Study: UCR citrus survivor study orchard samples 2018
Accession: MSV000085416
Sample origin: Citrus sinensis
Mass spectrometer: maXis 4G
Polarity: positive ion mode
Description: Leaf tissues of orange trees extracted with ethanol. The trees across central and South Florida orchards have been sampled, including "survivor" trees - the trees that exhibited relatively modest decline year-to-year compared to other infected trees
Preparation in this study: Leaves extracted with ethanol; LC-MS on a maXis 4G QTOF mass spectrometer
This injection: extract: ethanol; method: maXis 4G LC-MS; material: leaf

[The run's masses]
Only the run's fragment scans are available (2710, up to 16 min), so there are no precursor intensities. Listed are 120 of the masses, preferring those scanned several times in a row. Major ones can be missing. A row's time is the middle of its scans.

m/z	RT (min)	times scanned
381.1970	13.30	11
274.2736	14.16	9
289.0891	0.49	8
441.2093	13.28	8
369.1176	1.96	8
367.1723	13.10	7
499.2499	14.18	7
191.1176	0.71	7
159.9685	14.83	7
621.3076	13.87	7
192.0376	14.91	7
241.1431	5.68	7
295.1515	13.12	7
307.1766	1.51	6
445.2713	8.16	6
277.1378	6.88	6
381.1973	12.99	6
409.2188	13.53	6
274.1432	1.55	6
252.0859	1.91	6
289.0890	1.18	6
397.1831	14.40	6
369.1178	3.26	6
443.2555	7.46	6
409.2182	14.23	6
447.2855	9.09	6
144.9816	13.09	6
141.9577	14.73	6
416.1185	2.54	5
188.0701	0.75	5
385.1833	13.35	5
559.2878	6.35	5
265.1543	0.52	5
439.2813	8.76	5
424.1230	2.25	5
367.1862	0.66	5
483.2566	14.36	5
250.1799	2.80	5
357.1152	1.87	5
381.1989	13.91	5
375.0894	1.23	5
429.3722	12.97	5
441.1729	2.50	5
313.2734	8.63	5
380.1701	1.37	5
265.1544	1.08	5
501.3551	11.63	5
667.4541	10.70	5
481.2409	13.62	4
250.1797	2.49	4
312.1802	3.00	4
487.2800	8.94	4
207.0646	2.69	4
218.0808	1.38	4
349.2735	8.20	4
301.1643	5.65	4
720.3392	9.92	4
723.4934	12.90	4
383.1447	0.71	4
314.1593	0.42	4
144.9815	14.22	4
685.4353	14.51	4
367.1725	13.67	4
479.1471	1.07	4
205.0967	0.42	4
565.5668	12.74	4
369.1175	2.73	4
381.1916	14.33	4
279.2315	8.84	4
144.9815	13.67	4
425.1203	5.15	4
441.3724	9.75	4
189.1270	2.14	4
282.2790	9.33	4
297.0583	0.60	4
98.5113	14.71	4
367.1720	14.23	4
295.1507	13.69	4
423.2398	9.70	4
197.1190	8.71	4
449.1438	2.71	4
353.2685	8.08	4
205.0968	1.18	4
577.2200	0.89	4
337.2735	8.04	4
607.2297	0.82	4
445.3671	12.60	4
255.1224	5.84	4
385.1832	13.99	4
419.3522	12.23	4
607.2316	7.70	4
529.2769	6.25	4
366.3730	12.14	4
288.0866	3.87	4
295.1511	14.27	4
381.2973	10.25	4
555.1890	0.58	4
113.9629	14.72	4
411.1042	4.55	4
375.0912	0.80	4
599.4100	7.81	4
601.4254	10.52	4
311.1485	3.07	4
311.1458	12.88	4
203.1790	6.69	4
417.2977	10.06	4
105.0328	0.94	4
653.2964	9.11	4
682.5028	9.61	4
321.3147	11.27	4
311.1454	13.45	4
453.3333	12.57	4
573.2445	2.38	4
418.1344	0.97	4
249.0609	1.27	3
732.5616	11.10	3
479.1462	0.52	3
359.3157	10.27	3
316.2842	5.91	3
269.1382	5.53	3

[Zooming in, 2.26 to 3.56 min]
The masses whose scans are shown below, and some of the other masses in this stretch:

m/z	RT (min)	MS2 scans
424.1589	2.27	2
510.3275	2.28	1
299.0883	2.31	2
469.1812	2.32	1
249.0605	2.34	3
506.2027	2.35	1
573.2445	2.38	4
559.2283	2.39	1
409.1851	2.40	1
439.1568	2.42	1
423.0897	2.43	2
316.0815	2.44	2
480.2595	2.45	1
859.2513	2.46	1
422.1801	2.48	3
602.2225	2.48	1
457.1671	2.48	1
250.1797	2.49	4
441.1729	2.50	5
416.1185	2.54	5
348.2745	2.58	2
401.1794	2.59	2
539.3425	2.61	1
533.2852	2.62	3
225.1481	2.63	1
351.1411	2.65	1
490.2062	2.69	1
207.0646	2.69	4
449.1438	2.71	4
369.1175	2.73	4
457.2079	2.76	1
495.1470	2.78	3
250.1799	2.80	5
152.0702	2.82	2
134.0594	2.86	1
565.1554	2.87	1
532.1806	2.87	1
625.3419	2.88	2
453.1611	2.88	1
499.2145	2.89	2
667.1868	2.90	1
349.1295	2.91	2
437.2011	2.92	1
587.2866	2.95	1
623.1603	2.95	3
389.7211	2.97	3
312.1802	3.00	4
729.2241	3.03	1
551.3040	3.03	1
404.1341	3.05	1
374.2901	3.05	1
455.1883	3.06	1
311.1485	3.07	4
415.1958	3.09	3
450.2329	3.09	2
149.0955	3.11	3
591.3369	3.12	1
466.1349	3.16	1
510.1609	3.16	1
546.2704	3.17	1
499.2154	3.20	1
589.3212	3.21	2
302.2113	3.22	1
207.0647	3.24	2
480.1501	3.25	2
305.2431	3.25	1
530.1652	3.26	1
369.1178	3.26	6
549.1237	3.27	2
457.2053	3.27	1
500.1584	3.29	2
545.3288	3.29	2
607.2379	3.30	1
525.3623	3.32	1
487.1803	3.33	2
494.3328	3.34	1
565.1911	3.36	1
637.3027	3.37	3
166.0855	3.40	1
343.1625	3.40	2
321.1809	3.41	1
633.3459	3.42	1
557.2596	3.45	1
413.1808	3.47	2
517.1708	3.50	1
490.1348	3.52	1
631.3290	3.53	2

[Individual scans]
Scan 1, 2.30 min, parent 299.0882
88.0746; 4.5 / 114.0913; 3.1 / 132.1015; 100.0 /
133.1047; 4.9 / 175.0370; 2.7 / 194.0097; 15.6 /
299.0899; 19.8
Likely formula C13H18N2O2S2 ([M+H]+, ion C13H19N2O2S2+). Confidence 0.99. Class: Benzothiazoles.
Ranked candidates for C13H18N2O2S2 [M+H]+: OCCN(CCO)CCSc1nc2ccccc2s1 (in silico), p=21%; none of these, p=79%
Annotated peaks: 88.0746 C4H10NO+; 132.1015 C6H14NO2+ loss of C7H5NS2; 299.0899 C13H19N2O2S2+ (precursor)

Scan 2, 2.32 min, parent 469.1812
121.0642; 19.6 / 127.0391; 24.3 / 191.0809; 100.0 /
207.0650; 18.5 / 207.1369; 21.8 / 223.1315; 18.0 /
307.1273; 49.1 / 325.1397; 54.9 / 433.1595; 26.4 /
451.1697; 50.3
Precursor loses H2O to 451.1697, 2 H2O to 433.1595, C6H10O5 to 307.1273. Candidate ion formulas, none certain: C21H29N2O10+ 0.74. If right, neutral C21H28N2O10, [M+H]+. Under C21H29N2O10+: fragments: 451.1697 C21H27N2O9+, 433.1595 C21H25N2O8+, 325.1397 C15H21N2O6+, 307.1273 C15H19N2O5+, 223.1315 C13H19O3+, 207.1369 C13H19O2+, 207.0650 C11H11O4+, 191.0809 C10H11N2O2+, 127.0391 C6H7O3+, 121.0642 C8H9O+.

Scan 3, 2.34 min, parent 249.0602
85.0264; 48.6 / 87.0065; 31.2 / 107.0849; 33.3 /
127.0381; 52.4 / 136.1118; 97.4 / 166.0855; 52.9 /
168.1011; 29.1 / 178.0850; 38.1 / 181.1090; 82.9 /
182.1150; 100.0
Tentative composition C9H13O8+. Some main peaks are unassigned, so the spectrum may be mixed.

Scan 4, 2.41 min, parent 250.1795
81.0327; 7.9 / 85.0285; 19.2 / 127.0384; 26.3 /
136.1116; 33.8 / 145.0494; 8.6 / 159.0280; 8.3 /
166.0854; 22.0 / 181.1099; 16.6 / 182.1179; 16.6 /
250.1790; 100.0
By mass alone: 136.1116 C9H14N+, 85.0285 C4H5O2+.

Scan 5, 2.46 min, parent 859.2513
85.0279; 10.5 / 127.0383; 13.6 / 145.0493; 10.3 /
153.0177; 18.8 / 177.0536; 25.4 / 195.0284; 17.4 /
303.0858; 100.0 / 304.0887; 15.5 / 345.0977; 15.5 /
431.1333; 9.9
Likely formula C37H46O23 ([M+H]+, ion C37H47O23+). Confidence 0.91. Class: Flavonoids.
Annotated peaks: 85.0279 C4H5O2+; 127.0383 C6H7O3+; 145.0493 C6H9O4+; 153.0177 C7H5O4+; 177.0536 C10H9O3+; 195.0284 C9H7O5+; 303.0858 C16H15O6+; 431.1333 C22H23O9+

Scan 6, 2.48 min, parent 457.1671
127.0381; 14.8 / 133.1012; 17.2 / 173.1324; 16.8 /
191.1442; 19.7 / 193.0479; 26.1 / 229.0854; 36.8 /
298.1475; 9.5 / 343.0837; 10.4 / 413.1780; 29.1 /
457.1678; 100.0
Possibly a dimer of the ion at 229.0854. Precursor loses CO2 to 413.1780. By mass alone: 173.1324 C13H17+, 133.1012 C10H13+.

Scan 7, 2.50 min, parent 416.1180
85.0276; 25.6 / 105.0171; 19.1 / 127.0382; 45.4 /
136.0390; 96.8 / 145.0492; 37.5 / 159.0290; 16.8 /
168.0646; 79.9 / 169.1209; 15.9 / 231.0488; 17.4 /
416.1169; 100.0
Likely formula C17H21NO11 ([M+H]+, ion C17H22NO11+). Confidence 0.98.
Annotated peaks: 85.0276 C4H5O2+; 105.0171 C3H5O4+; 127.0382 C6H7O3+; 136.0390 C7H6NO2+; 145.0492 C6H9O4+; 159.0290 C6H7O5+; 168.0646 C8H10NO3+; 169.1209 C10H17O2+; 231.0488 C9H11O7+ loss of C8H11NO4; 416.1169 C17H22NO11+ (precursor)

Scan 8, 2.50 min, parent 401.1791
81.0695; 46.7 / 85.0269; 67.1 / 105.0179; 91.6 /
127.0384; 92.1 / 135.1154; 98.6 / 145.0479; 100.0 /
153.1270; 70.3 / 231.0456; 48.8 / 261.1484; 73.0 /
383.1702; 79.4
Tentative composition C19H29O9+. Confidence 0.59.
Annotated peaks: 81.0695 C6H9+; 105.0179 C3H5O4+; 127.0384 C6H7O3+; 135.1154 C10H15+; 145.0479 C6H9O4+; 153.1270 C10H17O+; 261.1484 C16H21O3+ loss of C3H8O6; 383.1702 C19H27O8+ loss of H2O

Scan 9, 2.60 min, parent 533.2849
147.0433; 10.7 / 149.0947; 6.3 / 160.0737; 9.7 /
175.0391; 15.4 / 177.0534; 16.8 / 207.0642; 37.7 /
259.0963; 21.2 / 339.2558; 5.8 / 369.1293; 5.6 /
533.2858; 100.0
No annotation.

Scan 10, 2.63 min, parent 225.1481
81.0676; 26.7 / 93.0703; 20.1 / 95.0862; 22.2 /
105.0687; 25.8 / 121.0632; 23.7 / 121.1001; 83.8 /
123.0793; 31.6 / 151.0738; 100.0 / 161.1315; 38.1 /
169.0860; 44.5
Ion formula C13H21O3+; adduct and structure open. Confidence 1.00.
Annotated peaks: 93.0703 C7H9+ loss of C6H12O3; 105.0687 C8H9+ loss of C5H12O3; 121.1001 C9H13+ loss of C4H8O3; 123.0793 C8H11O+ loss of C5H10O2; 151.0738 C9H11O2+ loss of C4H10O; 161.1315 C12H17+ loss of CH2O2 + H2O; 169.0860 C9H13O3+ loss of C4H8

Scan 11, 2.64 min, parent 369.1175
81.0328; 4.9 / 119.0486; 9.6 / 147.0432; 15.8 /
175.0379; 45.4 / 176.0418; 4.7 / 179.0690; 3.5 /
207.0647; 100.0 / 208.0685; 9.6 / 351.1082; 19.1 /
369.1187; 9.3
Ion formula C17H21O9+; adduct and structure open. Confidence 1.00. Class: Cinnamic acids and derivatives.
Annotated peaks: 81.0328 C5H5O+; 119.0486 C8H7O+; 147.0432 C9H7O2+; 175.0379 C10H7O3+ loss of C7H14O6; 207.0647 C11H11O4+ loss of C6H10O5; 369.1187 C17H21O9+ (precursor)

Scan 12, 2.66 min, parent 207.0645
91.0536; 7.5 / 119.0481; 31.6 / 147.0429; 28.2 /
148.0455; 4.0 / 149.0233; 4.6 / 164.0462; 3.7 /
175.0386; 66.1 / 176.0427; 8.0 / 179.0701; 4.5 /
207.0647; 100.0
Ion formula C11H11O4+; adduct and structure open. Confidence 1.00.
Annotated peaks: 91.0536 C7H7+ loss of C4H4O4; 119.0481 C8H7O+ loss of C3H4O3; 147.0429 C9H7O2+ loss of C2H4O2; 149.0233 C8H5O3+ loss of C3H6O; 175.0386 C10H7O3+ loss of CH4O; 179.0701 C10H11O3+ loss of CO; 207.0647 C11H11O4+ (precursor)

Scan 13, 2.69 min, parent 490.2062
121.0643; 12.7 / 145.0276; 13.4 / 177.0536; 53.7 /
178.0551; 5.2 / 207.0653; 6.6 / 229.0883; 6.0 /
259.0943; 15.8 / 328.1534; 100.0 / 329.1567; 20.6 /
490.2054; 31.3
Likely formula C25H31NO9 ([M+H]+, ion C25H32NO9+). Confidence 0.98.
Annotated peaks: 121.0643 C8H9O+; 145.0276 C9H5O2+; 177.0536 C10H9O3+; 207.0653 C11H11O4+; 259.0943 C15H15O4+; 328.1534 C19H22NO4+ loss of C6H10O5; 490.2054 C25H32NO9+ (precursor)

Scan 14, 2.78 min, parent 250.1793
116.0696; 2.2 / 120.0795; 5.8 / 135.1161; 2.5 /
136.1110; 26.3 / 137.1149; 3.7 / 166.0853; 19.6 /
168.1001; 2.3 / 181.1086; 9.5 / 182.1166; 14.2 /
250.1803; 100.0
Likely formula C15H23NO2 ([M+H]+, ion C15H24NO2+). Confidence 0.96. Class: Carboxylic acids and derivatives.
Annotated peaks: 116.0696 C5H10NO2+ loss of C10H14; 120.0795 C8H10N+ loss of C7H14O2; 135.1161 C10H15+ loss of C5H9NO2; 136.1110 C9H14N+ loss of C6H10O2; 166.0853 C9H12NO2+ loss of C6H12; 181.1086 C10H15NO2+•; 182.1166 C10H16NO2+ loss of C5H8; 250.1803 C15H24NO2+ (precursor)

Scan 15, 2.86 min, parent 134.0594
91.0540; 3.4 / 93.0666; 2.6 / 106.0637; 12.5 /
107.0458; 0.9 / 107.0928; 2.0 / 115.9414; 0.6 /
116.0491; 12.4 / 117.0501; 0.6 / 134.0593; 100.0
Ion formula C8H8NO+; adduct and structure open. Confidence 1.00.
Annotated peaks: 91.0540 C7H7+ loss of HNCO; 106.0637 C7H8N+ loss of CO; 116.0491 C8H6N+ loss of H2O; 134.0593 C8H8NO+ (precursor)

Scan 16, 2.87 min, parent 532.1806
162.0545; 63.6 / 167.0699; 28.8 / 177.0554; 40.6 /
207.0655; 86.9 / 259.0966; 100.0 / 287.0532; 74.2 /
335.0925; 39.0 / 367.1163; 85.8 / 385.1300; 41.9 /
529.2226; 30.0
Tentative composition C26H30NO11+. Confidence 0.82.
Annotated peaks: 162.0545 C9H8NO2+; 167.0699 C9H11O3+; 207.0655 C11H11O4+; 259.0966 C15H15O4+; 287.0532 C15H11O6+; 335.0925 C23H13NO2+•; 367.1163 C21H19O6+ loss of C5H11NO5; 385.1300 C24H19NO4+•

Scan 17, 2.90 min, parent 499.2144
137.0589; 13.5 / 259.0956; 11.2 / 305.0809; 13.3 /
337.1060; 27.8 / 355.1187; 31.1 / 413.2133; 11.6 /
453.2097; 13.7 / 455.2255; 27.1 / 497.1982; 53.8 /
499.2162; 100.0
Precursor loses CH2O2 to 453.2097, C3H2O3 to 413.2133.

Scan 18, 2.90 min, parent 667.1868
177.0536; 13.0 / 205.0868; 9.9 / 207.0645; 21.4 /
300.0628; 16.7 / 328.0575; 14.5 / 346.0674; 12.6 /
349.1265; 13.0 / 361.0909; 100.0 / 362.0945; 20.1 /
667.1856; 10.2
Likely formula C30H34O17 ([M+H]+, ion C30H35O17+). Confidence 0.93.
Ranked candidates for C30H34O17 [M+H]+: Sudachiin B, COc1cc(-c2cc(=O)c3c(O)c(OC)c(O)c(OC)c3o2)ccc1OC1OC(COC(=O)CC(C)(O)COC=O)C(O)C(O)C1O, p=14%; COc1cc(-c2cc(=O)c3c(O)c(OC)c(O)c(OC)c3o2)ccc1OC1OC(COC(=O)CC(C)(O)CC(=O)O)C(O)C(O)C1O, p=9%; Sudachiin C, COc1cc(-c2cc(=O)c3c(O)c(OC)c(OC4OC(COC(=O)CC(C)(O)COC=O)C(O)C(O)C4O)c(OC)c3o2)ccc1O, p=6%; COc1cc(-c2cc(=O)c3c(O)c(OC)c(OC4OC(COC(=O)CC(C)(O)CC(=O)O)C(O)C(O)C4O)c(OC)c3o2)ccc1O, p=5%; COc1cc(-c2cc(=O)c3c(O)c(OC)c(OC4OC(COC(=O)CC(C)(O)CC(=O)O)C(O)C(O)C4O)cc3o2)cc(OC)c1O (in silico), p=4%; none of these, p=62%
Annotated peaks: 177.0536 C10H9O3+; 207.0645 C11H11O4+; 300.0628 C16H12O6+•; 328.0575 C17H12O7+•; 346.0674 C17H14O8+•; 349.1265 C18H21O7+; 361.0909 C18H17O8+; 667.1856 C30H35O17+ (precursor)

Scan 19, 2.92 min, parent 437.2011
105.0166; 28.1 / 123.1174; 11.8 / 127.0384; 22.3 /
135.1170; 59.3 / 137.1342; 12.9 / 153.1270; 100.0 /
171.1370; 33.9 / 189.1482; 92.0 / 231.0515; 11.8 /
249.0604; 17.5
Ion formula C19H33O11+; adduct and structure open. Confidence 0.93.
Annotated peaks: 127.0384 C6H7O3+; 135.1170 C10H15+; 153.1270 C10H17O+; 171.1370 C10H19O2+; 189.1482 C10H21O3+; 249.0604 C9H13O8+ loss of C10H20O3

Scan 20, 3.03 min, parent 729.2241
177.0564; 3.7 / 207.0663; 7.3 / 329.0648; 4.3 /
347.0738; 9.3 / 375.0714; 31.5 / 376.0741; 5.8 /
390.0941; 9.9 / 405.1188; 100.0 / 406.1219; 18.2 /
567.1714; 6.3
Likely formula C32H40O19 ([M+H]+, ion C32H41O19+).

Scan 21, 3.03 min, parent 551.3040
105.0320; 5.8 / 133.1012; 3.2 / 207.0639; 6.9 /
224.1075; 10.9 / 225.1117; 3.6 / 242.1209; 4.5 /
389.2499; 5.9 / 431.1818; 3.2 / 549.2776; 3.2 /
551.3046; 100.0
Precursor loses C6H10O5 to 389.2499. By mass alone: 133.1012 C10H13+.

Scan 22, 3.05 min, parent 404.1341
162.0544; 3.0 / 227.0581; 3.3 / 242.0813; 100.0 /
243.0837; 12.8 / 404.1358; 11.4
Likely formula C20H21NO8 ([M+H]+, ion C20H22NO8+). Confidence 0.98. Class: Quinolines and derivatives.
Ranked candidates for C20H21NO8 [M+H]+: Cn1c2ccccc2c(=O)c2c(O)cc(OC3OC(CO)C(O)C(O)C3O)cc21 (in silico), p=15%; CC1OC2=CC(=O)C=CC2=Nc2ccc(OC3OC(CO)C(O)C(O)C3O)cc21, p=8%; none of these, p=77%
Annotated peaks: 242.0813 C14H12NO3+ loss of C6H10O5; 404.1358 C20H22NO8+ (precursor)

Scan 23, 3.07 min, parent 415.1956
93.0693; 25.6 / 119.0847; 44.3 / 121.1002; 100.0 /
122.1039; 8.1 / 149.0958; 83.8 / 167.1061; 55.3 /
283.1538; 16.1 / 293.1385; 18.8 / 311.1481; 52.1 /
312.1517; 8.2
Ion formula C20H31O9+; adduct and structure open. Confidence 0.99.
Annotated peaks: 93.0693 C7H9+; 119.0847 C9H11+; 121.1002 C9H13+; 149.0958 C10H13O+; 167.1061 C10H15O2+; 283.1538 C15H23O5+ loss of C5H8O4; 293.1385 C16H21O5+ loss of C4H10O4; 311.1481 C16H23O6+ loss of C4H8O3

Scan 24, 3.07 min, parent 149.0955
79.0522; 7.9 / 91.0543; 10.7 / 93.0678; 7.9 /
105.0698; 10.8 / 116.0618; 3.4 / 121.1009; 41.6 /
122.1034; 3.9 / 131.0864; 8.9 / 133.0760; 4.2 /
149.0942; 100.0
Ion formula C10H13O+; adduct and structure open. A better scan would help confirm this. Confidence 0.98.
Ranked candidates for C10H14O2 [M+H-H2O]+: 4-hydroxy-3-methyl-6-propan-2-ylidenecyclohex-2-en-1-one, CC1=CC(=O)C(=C(C)C)CC1O, p=20%; C=C(C)C1CC(=O)C2(C)OC2C1, p=5%; 4-hydroxy-2,5,5-trimethylcyclohepta-2,6-dien-1-one, CC1=CC(O)C(C)(C)C=CC1=O, p=3%; none of these, p=72%
Annotated peaks: 91.0543 C7H7+ loss of C3H6O; 105.0698 C8H9+ loss of C2H4O; 121.1009 C9H13+ loss of CO; 149.0942 C10H13O+ (precursor)

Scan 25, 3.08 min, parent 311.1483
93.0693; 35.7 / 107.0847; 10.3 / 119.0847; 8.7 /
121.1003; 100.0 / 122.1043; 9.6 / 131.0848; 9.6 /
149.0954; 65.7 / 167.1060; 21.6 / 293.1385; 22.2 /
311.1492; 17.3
Ion formula C16H23O6+; adduct and structure open. Confidence 1.00.
Annotated peaks: 93.0693 C7H9+; 107.0847 C8H11+; 119.0847 C9H11+ loss of C7H12O6; 121.1003 C9H13+ loss of C7H10O6; 131.0848 C10H11+ loss of C6H12O6; 149.0954 C10H13O+ loss of C6H10O5; 167.1060 C10H15O2+ loss of C6H8O4; 293.1385 C16H21O5+ loss of H2O; 311.1492 C16H23O6+ (precursor)

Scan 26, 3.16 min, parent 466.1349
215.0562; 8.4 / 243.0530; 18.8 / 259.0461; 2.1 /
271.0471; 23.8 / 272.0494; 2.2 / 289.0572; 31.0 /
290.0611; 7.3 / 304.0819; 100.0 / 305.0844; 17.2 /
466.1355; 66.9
Likely formula C21H23NO11 ([M+H]+, ion C21H24NO11+). Confidence 0.98. Class: Quinolines and derivatives.
Annotated peaks: 243.0530 C13H9NO4+•; 271.0471 C14H9NO5+•; 289.0572 C14H11NO6+•; 304.0819 C15H14NO6+ loss of C6H10O5; 466.1355 C21H24NO11+ (precursor)

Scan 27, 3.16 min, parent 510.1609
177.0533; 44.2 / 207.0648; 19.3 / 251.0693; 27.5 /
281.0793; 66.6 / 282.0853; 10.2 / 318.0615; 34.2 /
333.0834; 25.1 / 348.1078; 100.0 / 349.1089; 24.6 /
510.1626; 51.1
Precursor loses C6H10O5 to 348.1078.

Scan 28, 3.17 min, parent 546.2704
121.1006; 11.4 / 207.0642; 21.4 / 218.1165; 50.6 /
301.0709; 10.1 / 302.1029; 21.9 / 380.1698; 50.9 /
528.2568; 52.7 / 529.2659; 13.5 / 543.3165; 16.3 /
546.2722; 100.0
Precursor loses H2O to 528.2568. By mass alone: 121.1006 C9H13+.

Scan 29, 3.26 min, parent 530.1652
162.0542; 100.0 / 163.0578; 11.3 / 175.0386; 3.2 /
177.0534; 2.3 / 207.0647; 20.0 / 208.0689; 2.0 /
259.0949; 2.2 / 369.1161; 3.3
Likely formula C26H27NO11 ([M+H]+, ion C26H28NO11+). Confidence 0.99. Class: Organooxygen compounds.
Annotated peaks: 162.0542 C9H8NO2+; 207.0647 C11H11O4+

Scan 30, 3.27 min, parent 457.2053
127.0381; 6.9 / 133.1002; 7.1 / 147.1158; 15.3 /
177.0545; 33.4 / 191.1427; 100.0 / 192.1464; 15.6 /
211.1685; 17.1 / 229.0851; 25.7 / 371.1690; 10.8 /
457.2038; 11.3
Likely formula C22H32O10 ([M+H]+, ion C22H33O10+). Confidence 0.84.
Ranked candidates for C22H32O10 [M+H]+: CC1=CC(=O)CC(C)(C)C1C=CC(C)OC1OC(COC(=O)CC(=O)O)C(O)C(O)C1O (in silico), p=15%; none of these, p=85%
Annotated peaks: 127.0381 C6H7O3+; 133.1002 C10H13+; 147.1158 C11H15+; 177.0545 C10H9O3+; 191.1427 C13H19O+; 211.1685 C13H23O2+; 229.0851 C14H13O3+; 371.1690 C18H27O8+ loss of C4H6O2; 457.2038 C22H33O10+ (precursor)

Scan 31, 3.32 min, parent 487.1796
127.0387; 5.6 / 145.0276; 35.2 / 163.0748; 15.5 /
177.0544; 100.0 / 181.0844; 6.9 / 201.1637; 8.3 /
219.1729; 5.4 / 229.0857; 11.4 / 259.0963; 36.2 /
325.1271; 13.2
Likely formula C22H30O12 ([M+H]+, ion C22H31O12+). Confidence 0.82.
Annotated peaks: 127.0387 C6H7O3+; 145.0276 C9H5O2+; 163.0748 C10H11O2+; 177.0544 C10H9O3+; 181.0844 C10H13O3+; 201.1637 C15H21+; 219.1729 C15H23O+; 229.0857 C14H13O3+; 259.0963 C15H15O4+; 325.1271 C16H21O7+ loss of C6H10O5

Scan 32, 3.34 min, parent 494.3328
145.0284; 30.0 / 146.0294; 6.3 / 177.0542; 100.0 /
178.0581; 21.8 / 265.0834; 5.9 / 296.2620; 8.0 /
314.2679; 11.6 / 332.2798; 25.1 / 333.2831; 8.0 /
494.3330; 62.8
Likely formula C24H47NO9 ([M+H]+, ion C24H48NO9+). Confidence 0.82.
Ranked candidates for C24H47NO9 [M+H]+: CC(O)C(CCCCCCCCCC1CCC(O)C(CO)N1)OC1OC(CO)C(O)C(O)C1O (in silico), p=12%; OCC1NC(CCCCCCCCCCCCCOC2OC(CO)C(O)C(O)C2O)C(O)C1O (in silico), p=4%; NC(CO)C(CCCCCCCCCCCCCCC(=O)O)OC1OC(CO)C(O)C(O)C1O, p=4%; none of these, p=80%
Annotated peaks: 145.0284 C9H5O2+; 177.0542 C10H9O3+; 314.2679 C18H36NO3+ loss of C6H12O6; 332.2798 C18H38NO4+ loss of C6H10O5; 494.3330 C24H48NO9+ (precursor)

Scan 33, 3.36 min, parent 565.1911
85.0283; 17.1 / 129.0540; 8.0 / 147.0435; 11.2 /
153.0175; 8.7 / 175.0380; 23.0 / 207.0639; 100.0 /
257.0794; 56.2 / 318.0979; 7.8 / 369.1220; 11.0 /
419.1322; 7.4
Likely formula C27H32O13 ([M+H]+, ion C27H33O13+). Confidence 0.94.
Annotated peaks: 85.0283 C4H5O2+; 129.0540 C6H9O3+; 147.0435 C9H7O2+; 153.0175 C7H5O4+; 175.0380 C10H7O3+; 207.0639 C11H11O4+; 257.0794 C15H13O4+; 419.1322 C21H23O9+ loss of C6H10O4

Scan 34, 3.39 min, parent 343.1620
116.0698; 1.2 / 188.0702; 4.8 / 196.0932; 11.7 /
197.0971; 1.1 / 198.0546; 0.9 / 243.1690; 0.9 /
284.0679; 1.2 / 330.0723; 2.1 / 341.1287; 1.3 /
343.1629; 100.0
Likely formula C17H24N2O4 ([M+Na]+, ion C17H24N2NaO4+). Confidence 0.95. Class: Carboxylic acids and derivatives.
Ranked candidates for C17H24N2O4 [M+Na]+: CC(=O)NC(CC(C)C)C(=O)NC(Cc1ccccc1)C(=O)O, p=12%; CC(NC(=O)C(C)(C)C)C(=O)NC(Cc1ccccc1)C(=O)O, p=4%; none of these, p=84%
Annotated peaks: 116.0698 C5H10NO2+; 188.0702 C11H10NO2+ loss of C6H14NNaO2; 196.0932 C8H15NNaO3+ loss of C9H9NO; 343.1629 C17H24N2NaO4+ (precursor)

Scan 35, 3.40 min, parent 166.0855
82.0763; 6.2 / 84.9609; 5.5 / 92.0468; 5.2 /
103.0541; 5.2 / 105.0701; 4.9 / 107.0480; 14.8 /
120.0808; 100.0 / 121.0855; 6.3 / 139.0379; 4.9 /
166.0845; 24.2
Ion formula C9H12NO2+; adduct and structure open. Confidence 1.00.
Annotated peaks: 103.0541 C8H7+ loss of CH5NO2; 105.0701 C8H9+ loss of CH3NO2; 107.0480 C7H7O+ loss of C2H5NO; 120.0808 C8H10N+ loss of CH2O2; 166.0845 C9H12NO2+ (precursor)

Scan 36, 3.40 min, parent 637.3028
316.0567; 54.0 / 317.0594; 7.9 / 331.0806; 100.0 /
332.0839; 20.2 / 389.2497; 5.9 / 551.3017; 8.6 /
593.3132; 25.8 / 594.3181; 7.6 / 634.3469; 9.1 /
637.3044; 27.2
Precursor loses CO2 to 593.3132. Candidate ion formulas, none certain: C33H49O10S+ 0.12.

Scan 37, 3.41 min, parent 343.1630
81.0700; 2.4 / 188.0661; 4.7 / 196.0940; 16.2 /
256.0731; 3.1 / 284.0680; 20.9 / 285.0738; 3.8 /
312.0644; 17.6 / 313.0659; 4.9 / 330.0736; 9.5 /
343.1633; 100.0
Ion formula C17H24N2NaO4+; adduct and structure open. A better scan would help confirm this.

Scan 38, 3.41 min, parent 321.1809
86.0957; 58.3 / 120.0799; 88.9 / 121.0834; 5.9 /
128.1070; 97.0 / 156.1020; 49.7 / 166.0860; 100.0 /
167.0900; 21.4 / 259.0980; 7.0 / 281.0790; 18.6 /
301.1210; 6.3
Elutes with scan 34, and together they fit one molecule, C17H24N2O4, as [M+Na]+ there and [M+H]+ here. So this ion is probably C17H25N2O4+.
Ranked candidates for C17H24N2O4 [M+H]+: CC(=O)NC(CC(C)C)C(=O)NC(Cc1ccccc1)C(=O)O, p=20%; CCC(C)C(NC(C)=O)C(=O)NC(Cc1ccccc1)C(=O)O (in silico), p=16%; none of these, p=64%
Annotated peaks: 86.0957 C5H12N+; 120.0799 C8H10N+; 128.1070 C7H14NO+ loss of C10H11NO3; 156.1020 C8H14NO2+ loss of C9H11NO2; 166.0860 C9H12NO2+ loss of C8H13NO2

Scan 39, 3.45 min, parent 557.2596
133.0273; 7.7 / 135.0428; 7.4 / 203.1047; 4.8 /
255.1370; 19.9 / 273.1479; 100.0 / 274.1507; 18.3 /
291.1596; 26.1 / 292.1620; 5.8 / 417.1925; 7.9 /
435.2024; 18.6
Likely formula C27H40O12 ([M+H]+, ion C27H41O12+). Confidence 0.94.
Annotated peaks: 133.0273 C8H5O2+; 135.0428 C8H7O2+; 203.1047 C13H15O2+; 255.1370 C17H19O2+; 273.1479 C17H21O3+; 291.1596 C17H23O4+; 417.1925 C16H33O12+ loss of C11H8

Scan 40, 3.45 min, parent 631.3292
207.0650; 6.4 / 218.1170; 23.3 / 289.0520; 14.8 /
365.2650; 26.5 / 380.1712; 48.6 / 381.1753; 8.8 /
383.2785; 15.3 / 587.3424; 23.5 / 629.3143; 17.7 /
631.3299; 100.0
Tentative composition C29H52NaO13+. A better scan would help confirm this.

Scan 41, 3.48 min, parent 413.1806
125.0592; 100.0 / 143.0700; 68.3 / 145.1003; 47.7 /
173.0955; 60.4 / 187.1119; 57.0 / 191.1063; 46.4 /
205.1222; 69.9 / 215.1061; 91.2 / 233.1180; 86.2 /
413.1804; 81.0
Ion formula C20H29O9+; adduct and structure open. Confidence 1.00.
Annotated peaks: 125.0592 C7H9O2+; 143.0700 C7H11O3+; 145.1003 C11H13+; 173.0955 C12H13O+; 187.1119 C13H15O+; 191.1063 C12H15O2+; 205.1222 C13H17O2+; 215.1061 C14H15O2+ loss of C6H14O7; 413.1804 C20H29O9+ (precursor)

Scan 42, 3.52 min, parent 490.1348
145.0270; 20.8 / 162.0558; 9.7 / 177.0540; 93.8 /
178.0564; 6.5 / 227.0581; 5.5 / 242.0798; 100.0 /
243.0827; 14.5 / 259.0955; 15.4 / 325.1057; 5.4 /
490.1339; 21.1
Not annotated.

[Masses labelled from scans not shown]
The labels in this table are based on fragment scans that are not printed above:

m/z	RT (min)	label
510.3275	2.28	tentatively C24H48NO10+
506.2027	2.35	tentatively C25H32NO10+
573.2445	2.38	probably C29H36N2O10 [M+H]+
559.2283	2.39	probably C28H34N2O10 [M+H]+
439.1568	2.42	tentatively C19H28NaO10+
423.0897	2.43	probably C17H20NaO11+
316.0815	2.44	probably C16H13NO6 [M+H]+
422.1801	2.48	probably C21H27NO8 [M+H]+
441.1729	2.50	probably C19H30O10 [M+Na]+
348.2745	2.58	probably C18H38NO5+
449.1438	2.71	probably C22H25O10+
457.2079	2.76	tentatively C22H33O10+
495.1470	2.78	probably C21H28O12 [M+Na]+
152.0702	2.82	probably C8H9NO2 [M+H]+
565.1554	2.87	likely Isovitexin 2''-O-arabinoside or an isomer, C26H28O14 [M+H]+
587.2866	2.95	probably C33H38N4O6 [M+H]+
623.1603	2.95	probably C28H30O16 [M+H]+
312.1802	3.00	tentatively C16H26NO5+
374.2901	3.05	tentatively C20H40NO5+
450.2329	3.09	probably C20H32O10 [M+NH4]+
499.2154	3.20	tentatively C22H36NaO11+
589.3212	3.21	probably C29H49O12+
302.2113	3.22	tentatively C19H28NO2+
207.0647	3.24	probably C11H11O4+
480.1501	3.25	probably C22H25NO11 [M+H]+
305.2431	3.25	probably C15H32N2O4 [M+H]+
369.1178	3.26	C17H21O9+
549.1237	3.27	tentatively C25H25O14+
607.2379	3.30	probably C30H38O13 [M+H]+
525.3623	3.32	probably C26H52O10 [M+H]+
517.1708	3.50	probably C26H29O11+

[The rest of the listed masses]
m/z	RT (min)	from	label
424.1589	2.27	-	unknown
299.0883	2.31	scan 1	probably C13H18N2O2S2 [M+H]+
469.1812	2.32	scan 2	unknown
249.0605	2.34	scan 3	tentatively C9H13O8+ (the spectrum may be mixed)
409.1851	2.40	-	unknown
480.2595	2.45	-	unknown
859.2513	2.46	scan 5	probably C37H46O23 [M+H]+
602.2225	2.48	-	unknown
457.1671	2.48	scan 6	unknown
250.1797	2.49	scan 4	unknown
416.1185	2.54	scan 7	probably C17H21NO11 [M+H]+
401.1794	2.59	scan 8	tentatively C19H29O9+
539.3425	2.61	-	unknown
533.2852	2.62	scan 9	unknown
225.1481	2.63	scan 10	C13H21O3+
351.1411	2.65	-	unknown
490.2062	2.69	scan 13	probably C25H31NO9 [M+H]+
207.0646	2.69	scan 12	C11H11O4+
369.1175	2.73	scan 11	C17H21O9+
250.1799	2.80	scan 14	probably C15H23NO2 [M+H]+
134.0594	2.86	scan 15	C8H8NO+
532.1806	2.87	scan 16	tentatively C26H30NO11+
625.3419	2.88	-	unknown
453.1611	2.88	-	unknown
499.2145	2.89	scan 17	unknown
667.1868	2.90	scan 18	probably C30H34O17 [M+H]+
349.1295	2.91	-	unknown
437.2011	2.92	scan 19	C19H33O11+
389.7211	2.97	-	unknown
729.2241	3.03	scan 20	probably C32H40O19 [M+H]+
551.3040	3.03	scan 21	unknown
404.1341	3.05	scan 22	probably C20H21NO8 [M+H]+
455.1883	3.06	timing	probably [M+Na]+ of the molecule that gives 450.2329 (C20H32O10)
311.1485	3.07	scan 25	C16H23O6+
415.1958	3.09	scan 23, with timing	probably [M+H-H2O]+ of the molecule that gives 450.2329 (C20H32O10)
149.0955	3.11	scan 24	probably C10H13O+
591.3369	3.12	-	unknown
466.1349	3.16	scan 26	probably C21H23NO11 [M+H]+
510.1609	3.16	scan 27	unknown
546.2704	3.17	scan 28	unknown
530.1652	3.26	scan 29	probably C26H27NO11 [M+H]+
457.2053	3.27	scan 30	probably C22H32O10 [M+H]+
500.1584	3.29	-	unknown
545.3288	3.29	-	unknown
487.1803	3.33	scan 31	probably C22H30O12 [M+H]+
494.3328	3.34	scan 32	probably C24H47NO9 [M+H]+
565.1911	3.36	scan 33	probably C27H32O13 [M+H]+
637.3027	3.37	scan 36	unknown
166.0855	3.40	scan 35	C9H12NO2+
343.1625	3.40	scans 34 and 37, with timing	probably [M+Na]+ of the molecule that gives 321.1809 (C17H24N2O4)
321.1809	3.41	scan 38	probably C17H24N2O4 [M+H]+
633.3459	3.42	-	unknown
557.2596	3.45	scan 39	probably C27H40O12 [M+H]+
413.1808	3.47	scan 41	C20H29O9+
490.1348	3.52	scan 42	unknown
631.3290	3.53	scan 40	tentatively C29H52NaO13+

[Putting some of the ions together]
- At 3.09 min, 3 masses probably come from one molecule, C20H32O10: 450.2329 [M+NH4]+, 455.1883 [M+Na]+ and 415.1958 [M+H-H2O]+.
- At 3.41 min, 2 masses probably come from one molecule, C17H24N2O4: 321.1809 [M+H]+ and 343.1625 [M+Na]+.